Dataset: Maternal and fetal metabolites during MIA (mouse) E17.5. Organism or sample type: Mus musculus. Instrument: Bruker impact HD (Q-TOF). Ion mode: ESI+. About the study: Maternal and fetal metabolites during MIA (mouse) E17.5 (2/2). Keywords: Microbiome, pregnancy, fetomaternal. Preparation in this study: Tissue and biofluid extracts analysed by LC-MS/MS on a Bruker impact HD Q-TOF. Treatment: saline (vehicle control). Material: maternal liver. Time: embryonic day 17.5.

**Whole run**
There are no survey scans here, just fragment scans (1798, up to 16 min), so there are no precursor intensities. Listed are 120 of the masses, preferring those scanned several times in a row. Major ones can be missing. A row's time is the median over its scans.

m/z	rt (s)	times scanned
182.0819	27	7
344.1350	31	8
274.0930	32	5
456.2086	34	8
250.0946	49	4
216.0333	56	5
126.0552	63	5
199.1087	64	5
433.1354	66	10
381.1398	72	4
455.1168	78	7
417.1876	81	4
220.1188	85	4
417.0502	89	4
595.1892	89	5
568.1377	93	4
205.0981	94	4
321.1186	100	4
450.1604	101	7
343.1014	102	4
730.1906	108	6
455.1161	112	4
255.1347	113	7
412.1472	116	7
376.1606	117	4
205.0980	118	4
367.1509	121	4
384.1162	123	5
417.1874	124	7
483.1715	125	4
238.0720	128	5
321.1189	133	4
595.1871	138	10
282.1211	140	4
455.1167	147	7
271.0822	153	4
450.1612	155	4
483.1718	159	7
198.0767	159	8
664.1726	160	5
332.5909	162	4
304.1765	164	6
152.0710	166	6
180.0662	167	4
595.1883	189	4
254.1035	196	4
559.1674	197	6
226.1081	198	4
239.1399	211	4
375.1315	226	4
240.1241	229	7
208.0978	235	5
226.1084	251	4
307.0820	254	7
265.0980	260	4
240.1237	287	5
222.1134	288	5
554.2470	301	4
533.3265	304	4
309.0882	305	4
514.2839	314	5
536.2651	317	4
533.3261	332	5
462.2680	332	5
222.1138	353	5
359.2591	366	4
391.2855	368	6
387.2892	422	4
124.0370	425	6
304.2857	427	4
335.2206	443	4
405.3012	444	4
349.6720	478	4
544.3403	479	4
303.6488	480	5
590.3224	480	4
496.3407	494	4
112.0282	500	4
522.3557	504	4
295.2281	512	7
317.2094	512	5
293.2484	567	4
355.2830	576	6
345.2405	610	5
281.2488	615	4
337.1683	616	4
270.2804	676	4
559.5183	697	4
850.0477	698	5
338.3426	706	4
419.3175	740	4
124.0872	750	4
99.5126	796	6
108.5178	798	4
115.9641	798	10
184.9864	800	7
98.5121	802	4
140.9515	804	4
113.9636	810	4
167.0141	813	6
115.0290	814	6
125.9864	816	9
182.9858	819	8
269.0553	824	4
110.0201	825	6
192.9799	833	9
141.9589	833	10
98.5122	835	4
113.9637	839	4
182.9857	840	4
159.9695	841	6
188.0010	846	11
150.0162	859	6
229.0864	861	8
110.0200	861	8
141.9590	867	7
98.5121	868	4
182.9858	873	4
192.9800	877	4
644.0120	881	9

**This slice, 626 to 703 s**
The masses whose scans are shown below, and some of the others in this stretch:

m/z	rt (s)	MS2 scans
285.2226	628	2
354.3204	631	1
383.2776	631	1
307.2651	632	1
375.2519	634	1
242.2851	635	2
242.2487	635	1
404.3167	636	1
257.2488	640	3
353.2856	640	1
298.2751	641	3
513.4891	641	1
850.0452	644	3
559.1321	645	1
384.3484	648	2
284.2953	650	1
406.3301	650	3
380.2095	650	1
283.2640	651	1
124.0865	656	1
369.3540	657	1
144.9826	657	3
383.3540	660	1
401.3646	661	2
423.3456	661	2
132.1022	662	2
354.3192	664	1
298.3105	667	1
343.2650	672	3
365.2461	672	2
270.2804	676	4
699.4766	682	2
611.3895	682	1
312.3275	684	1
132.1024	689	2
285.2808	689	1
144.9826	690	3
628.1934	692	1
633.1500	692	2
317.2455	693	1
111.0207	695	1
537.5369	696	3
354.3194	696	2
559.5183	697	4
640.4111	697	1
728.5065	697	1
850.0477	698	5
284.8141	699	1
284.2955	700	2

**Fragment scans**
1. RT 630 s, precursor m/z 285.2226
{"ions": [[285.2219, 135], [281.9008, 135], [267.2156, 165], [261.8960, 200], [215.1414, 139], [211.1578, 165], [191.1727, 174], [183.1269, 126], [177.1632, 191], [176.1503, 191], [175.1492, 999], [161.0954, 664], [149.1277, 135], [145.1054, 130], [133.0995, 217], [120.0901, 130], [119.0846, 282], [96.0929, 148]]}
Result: Tentative composition C20H29O+.

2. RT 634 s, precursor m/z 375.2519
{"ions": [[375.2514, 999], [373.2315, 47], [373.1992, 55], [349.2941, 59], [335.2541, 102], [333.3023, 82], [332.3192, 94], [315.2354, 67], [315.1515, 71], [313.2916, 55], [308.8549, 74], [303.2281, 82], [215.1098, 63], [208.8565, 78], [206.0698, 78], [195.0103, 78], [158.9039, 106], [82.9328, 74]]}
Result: Tentative composition C21H36NaO4+. This ion alone may not settle the call.

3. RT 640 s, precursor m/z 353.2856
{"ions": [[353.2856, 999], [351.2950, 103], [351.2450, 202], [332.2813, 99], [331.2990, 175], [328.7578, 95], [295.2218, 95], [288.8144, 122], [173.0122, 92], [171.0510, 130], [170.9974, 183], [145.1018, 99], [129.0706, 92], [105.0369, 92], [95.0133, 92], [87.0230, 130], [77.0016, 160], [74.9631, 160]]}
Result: Low-mass fragments fit 145.1018 C11H13+, 129.0706 C10H9+, 95.0133 C5H3O2+. No formula scored well. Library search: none.

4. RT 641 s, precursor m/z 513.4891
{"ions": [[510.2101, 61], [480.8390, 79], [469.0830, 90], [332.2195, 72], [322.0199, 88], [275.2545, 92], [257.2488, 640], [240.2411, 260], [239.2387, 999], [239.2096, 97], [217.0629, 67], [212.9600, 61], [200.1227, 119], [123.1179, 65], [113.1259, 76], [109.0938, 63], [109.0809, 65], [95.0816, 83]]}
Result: The ion is C32H65O4+. (p = 0.94).
Annotated peaks: m/z 123.1179 C9H15+ | m/z 239.2387 C16H31O+ | m/z 257.2488 C16H33O2+

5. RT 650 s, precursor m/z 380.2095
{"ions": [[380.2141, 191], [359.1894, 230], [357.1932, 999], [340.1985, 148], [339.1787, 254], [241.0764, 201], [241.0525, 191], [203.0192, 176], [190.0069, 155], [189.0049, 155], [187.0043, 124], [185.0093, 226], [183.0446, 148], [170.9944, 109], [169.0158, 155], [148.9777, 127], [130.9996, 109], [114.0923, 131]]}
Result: Low-mass fragments fit 114.0923 C6H12NO+. No formula scored well. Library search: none.

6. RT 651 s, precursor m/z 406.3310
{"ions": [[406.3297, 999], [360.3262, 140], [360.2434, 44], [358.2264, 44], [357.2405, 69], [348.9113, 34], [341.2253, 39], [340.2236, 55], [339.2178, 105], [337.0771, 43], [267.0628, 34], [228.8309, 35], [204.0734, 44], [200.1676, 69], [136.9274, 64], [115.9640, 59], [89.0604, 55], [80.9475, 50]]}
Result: The ion is C23H45NNaO3+. This ion alone may not settle the call.

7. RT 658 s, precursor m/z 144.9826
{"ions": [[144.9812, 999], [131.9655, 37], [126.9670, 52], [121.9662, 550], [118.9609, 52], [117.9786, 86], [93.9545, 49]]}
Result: Likely inorganic or metal-containing ion. (p = 0.80)

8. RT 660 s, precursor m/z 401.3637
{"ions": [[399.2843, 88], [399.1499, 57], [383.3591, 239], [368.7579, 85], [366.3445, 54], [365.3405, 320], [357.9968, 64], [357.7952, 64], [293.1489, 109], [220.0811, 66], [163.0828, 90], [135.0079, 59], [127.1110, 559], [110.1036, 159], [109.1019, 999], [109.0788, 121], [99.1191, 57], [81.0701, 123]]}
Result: Tentative composition C24H49O4+. This ion alone may not settle the call. (p = 0.67).
Annotated peaks: m/z 81.0701 C6H9+ | m/z 109.1019 C8H13+ | m/z 127.1110 C8H15O+ | m/z 365.3405 C24H45O2+

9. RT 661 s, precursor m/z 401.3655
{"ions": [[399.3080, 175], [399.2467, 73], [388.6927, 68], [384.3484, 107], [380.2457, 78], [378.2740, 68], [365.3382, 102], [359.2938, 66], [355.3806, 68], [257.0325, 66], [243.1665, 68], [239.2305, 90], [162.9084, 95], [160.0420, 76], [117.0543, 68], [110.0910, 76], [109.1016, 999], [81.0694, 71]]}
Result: Low-mass fragments fit 117.0543 C5H9O3+, 109.1016 C8H13+, 81.0694 C6H9+. Formula candidates: C24H49O4+ 0.08. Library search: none.

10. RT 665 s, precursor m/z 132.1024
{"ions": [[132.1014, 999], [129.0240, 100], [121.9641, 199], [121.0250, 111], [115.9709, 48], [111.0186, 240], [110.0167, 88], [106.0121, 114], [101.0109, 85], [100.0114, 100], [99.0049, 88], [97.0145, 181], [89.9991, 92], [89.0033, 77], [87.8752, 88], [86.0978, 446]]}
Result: The ion is C6H14NO2+. This scan alone may not settle the call.

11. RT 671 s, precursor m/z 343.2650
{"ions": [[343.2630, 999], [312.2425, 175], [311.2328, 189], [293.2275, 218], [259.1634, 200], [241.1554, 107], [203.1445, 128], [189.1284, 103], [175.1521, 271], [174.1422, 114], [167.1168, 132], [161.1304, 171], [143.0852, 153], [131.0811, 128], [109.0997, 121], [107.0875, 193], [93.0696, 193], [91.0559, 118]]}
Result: Tentative composition C23H35O2+. This scan alone may not settle the call.

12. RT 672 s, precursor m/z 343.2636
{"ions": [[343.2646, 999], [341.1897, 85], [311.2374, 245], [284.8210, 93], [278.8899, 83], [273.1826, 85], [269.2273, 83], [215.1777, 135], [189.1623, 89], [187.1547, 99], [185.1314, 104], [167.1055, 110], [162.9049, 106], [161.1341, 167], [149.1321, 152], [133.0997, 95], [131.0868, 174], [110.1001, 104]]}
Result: Tentative composition C23H35O2+.

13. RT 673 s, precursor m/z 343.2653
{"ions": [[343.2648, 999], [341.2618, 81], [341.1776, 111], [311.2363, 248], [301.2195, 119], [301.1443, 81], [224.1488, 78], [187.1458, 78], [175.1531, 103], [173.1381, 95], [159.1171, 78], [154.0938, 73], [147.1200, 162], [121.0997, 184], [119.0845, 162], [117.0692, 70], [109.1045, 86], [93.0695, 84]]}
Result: Tentative composition C23H35O2+. This scan alone may not settle the call.

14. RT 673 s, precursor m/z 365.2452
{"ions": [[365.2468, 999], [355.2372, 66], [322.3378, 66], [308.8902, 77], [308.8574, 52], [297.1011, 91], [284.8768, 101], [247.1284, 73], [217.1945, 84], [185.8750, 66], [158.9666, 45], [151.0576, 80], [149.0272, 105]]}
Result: Tentative composition C23H34NaO2+. This ion alone may not settle the call.

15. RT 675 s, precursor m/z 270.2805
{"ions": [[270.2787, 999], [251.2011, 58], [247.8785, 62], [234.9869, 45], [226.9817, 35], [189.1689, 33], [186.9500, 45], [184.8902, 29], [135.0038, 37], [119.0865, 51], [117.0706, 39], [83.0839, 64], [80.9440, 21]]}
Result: Tentative composition C17H36NO+. This scan alone may not settle the call.

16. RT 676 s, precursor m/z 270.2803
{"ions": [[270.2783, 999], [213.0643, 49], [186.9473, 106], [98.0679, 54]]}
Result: Tentative composition C17H36NO+.

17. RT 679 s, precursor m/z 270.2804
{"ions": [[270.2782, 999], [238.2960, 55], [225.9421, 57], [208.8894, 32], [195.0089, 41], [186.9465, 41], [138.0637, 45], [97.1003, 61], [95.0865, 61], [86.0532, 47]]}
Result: Tentative composition C17H36NO+.

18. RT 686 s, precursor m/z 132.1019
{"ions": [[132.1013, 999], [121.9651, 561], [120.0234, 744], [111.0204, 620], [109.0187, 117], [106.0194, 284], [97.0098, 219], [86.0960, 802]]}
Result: Ion C6H14NO2+, likely [M+H]+ of C6H13NO2; structure open. Some main peaks are unassigned, so the spectrum may be mixed.

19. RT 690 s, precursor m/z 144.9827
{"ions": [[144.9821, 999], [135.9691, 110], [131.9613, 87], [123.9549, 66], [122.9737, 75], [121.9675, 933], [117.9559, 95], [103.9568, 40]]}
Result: Likely inorganic or metal-containing ion. (p = 0.80)

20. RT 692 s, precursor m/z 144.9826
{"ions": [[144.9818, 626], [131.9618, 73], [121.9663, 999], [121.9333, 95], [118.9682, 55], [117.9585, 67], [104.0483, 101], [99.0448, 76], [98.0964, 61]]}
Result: Likely inorganic or metal-containing ion. (p = 0.80)

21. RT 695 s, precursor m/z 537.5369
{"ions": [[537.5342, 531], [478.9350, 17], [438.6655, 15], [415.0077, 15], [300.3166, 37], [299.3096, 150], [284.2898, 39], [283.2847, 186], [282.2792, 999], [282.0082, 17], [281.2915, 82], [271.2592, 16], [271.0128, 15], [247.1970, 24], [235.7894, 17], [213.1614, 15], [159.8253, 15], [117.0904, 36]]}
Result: Ion C34H69N2O2+, likely [M+H]+ of C34H68N2O2; structure open. This scan alone may not settle the call. (p = 0.77).
Structure candidates for C34H68N2O2 [M+H]+, most likely first: N-[2-(hexadecanoylamino)ethyl]hexadecanamide, CCCCCCCCCCCCCCCC(=O)NCCNC(=O)CCCCCCCCCCCCCCC (27%) | 2-hexyl-N-[2-(2-hexyldecanoylamino)ethyl]decanamide, CCCCCCCCC(CCCCCC)C(=O)NCCNC(=O)C(CCCCCC)CCCCCCCC (3%) | something else (70%)
Annotated peaks: m/z 282.2792 C18H36NO+ | m/z 537.5342 C34H69N2O2+ (precursor)

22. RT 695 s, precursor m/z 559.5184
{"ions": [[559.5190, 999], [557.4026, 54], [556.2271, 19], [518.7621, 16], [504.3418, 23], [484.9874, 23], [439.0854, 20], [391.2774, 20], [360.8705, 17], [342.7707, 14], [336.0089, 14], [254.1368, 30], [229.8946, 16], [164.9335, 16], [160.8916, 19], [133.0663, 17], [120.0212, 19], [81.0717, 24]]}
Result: Comes out with scan 21, and together they fit one molecule, C34H68N2O2, as [M+H]+ there and [M+Na]+ here. That would make the ion C34H68N2NaO2+.

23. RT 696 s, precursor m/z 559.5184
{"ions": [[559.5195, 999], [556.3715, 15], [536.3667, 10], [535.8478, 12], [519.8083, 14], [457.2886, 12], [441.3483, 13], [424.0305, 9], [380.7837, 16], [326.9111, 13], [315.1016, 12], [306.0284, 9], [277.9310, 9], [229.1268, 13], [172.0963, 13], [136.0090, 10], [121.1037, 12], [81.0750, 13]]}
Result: Elutes with scan 21, and the two masses fit one molecule, C34H68N2O2, as [M+H]+ there and [M+Na]+ here. So this ion is probably C34H68N2NaO2+.

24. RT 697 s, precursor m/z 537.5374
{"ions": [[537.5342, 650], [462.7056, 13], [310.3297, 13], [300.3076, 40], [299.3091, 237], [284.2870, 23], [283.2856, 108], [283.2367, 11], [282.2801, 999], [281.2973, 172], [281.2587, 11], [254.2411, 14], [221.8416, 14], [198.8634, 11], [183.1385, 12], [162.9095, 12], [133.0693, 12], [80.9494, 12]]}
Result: Ion C34H69N2O2+, likely [M+H]+ of C34H68N2O2; structure open. This scan alone may not settle the call. (p = 0.76).
Structure candidates for C34H68N2O2 [M+H]+, most likely first: N-[2-(hexadecanoylamino)ethyl]hexadecanamide, CCCCCCCCCCCCCCCC(=O)NCCNC(=O)CCCCCCCCCCCCCCC (27%) | 2-hexyl-N-[2-(2-hexyldecanoylamino)ethyl]decanamide, CCCCCCCCC(CCCCCC)C(=O)NCCNC(=O)C(CCCCCC)CCCCCCCC (3%) | something else (70%)
Annotated peaks: m/z 282.2801 C18H36NO+ | m/z 537.5342 C34H69N2O2+ (precursor)

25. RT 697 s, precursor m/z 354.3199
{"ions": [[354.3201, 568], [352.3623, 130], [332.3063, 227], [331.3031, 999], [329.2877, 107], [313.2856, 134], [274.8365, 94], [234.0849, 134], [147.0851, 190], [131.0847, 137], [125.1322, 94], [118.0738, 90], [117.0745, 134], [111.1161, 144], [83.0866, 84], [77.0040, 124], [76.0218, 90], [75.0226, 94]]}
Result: Low-mass fragments fit 125.1322 C9H17+. No formula scored well. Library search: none.

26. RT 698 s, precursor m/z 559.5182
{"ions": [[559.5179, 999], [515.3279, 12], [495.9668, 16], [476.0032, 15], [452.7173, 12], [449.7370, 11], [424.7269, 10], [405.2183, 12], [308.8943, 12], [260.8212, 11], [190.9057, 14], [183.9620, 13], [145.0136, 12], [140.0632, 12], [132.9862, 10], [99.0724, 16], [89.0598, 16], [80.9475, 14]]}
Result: Appears at about the same time as scan 21, and the two masses fit one molecule, C34H68N2O2, as [M+H]+ there and [M+Na]+ here. So this ion is probably C34H68N2NaO2+.

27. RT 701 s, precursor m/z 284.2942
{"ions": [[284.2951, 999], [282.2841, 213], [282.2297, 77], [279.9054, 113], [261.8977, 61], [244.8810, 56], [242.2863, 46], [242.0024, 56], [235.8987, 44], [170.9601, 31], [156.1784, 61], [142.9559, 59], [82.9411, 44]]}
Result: Tentative composition C18H38NO+. This scan alone may not settle the call.

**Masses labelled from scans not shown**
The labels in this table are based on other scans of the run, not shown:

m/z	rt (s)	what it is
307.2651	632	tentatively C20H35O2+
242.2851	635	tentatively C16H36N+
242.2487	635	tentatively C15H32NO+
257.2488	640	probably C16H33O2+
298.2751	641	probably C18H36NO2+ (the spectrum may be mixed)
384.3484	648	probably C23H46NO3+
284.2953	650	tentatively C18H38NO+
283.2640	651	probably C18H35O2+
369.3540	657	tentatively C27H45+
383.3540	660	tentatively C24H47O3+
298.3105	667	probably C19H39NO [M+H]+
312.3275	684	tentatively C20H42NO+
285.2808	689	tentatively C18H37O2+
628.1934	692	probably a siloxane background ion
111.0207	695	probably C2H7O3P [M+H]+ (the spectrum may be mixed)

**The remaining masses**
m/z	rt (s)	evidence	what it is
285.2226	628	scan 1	tentatively C20H29O+
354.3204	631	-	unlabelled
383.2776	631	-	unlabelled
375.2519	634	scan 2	tentatively C21H36NaO4+
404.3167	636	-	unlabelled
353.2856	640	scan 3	unlabelled
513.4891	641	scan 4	C32H65O4+
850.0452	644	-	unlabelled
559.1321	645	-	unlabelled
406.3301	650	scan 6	probably C23H45NNaO3+
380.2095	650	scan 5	unlabelled
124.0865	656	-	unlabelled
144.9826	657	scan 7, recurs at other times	probably an inorganic or metal-containing ion (perhaps background, or a peak's tail)
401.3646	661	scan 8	tentatively C24H49O4+
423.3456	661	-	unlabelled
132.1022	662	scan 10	probably C6H14NO2+
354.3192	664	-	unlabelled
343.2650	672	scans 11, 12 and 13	tentatively C23H35O2+
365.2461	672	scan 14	tentatively C23H34NaO2+
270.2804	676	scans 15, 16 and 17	tentatively C17H36NO+
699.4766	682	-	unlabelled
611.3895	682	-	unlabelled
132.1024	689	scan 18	probably C6H13NO2 [M+H]+ (the spectrum may be mixed)
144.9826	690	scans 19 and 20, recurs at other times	probably an inorganic or metal-containing ion (perhaps background, or a peak's tail)
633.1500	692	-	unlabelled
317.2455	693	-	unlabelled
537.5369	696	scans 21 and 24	probably C34H68N2O2 [M+H]+
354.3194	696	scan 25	unlabelled
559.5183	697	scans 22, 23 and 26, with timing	probably [M+Na]+ of the molecule that gives 537.5369 (C34H68N2O2)
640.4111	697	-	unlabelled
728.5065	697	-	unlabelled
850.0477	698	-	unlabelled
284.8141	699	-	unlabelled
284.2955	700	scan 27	tentatively C18H38NO+

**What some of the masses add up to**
- At 696 s, 2 masses probably come from one molecule, C34H68N2O2: 537.5369 [M+H]+ and 559.5183 [M+Na]+.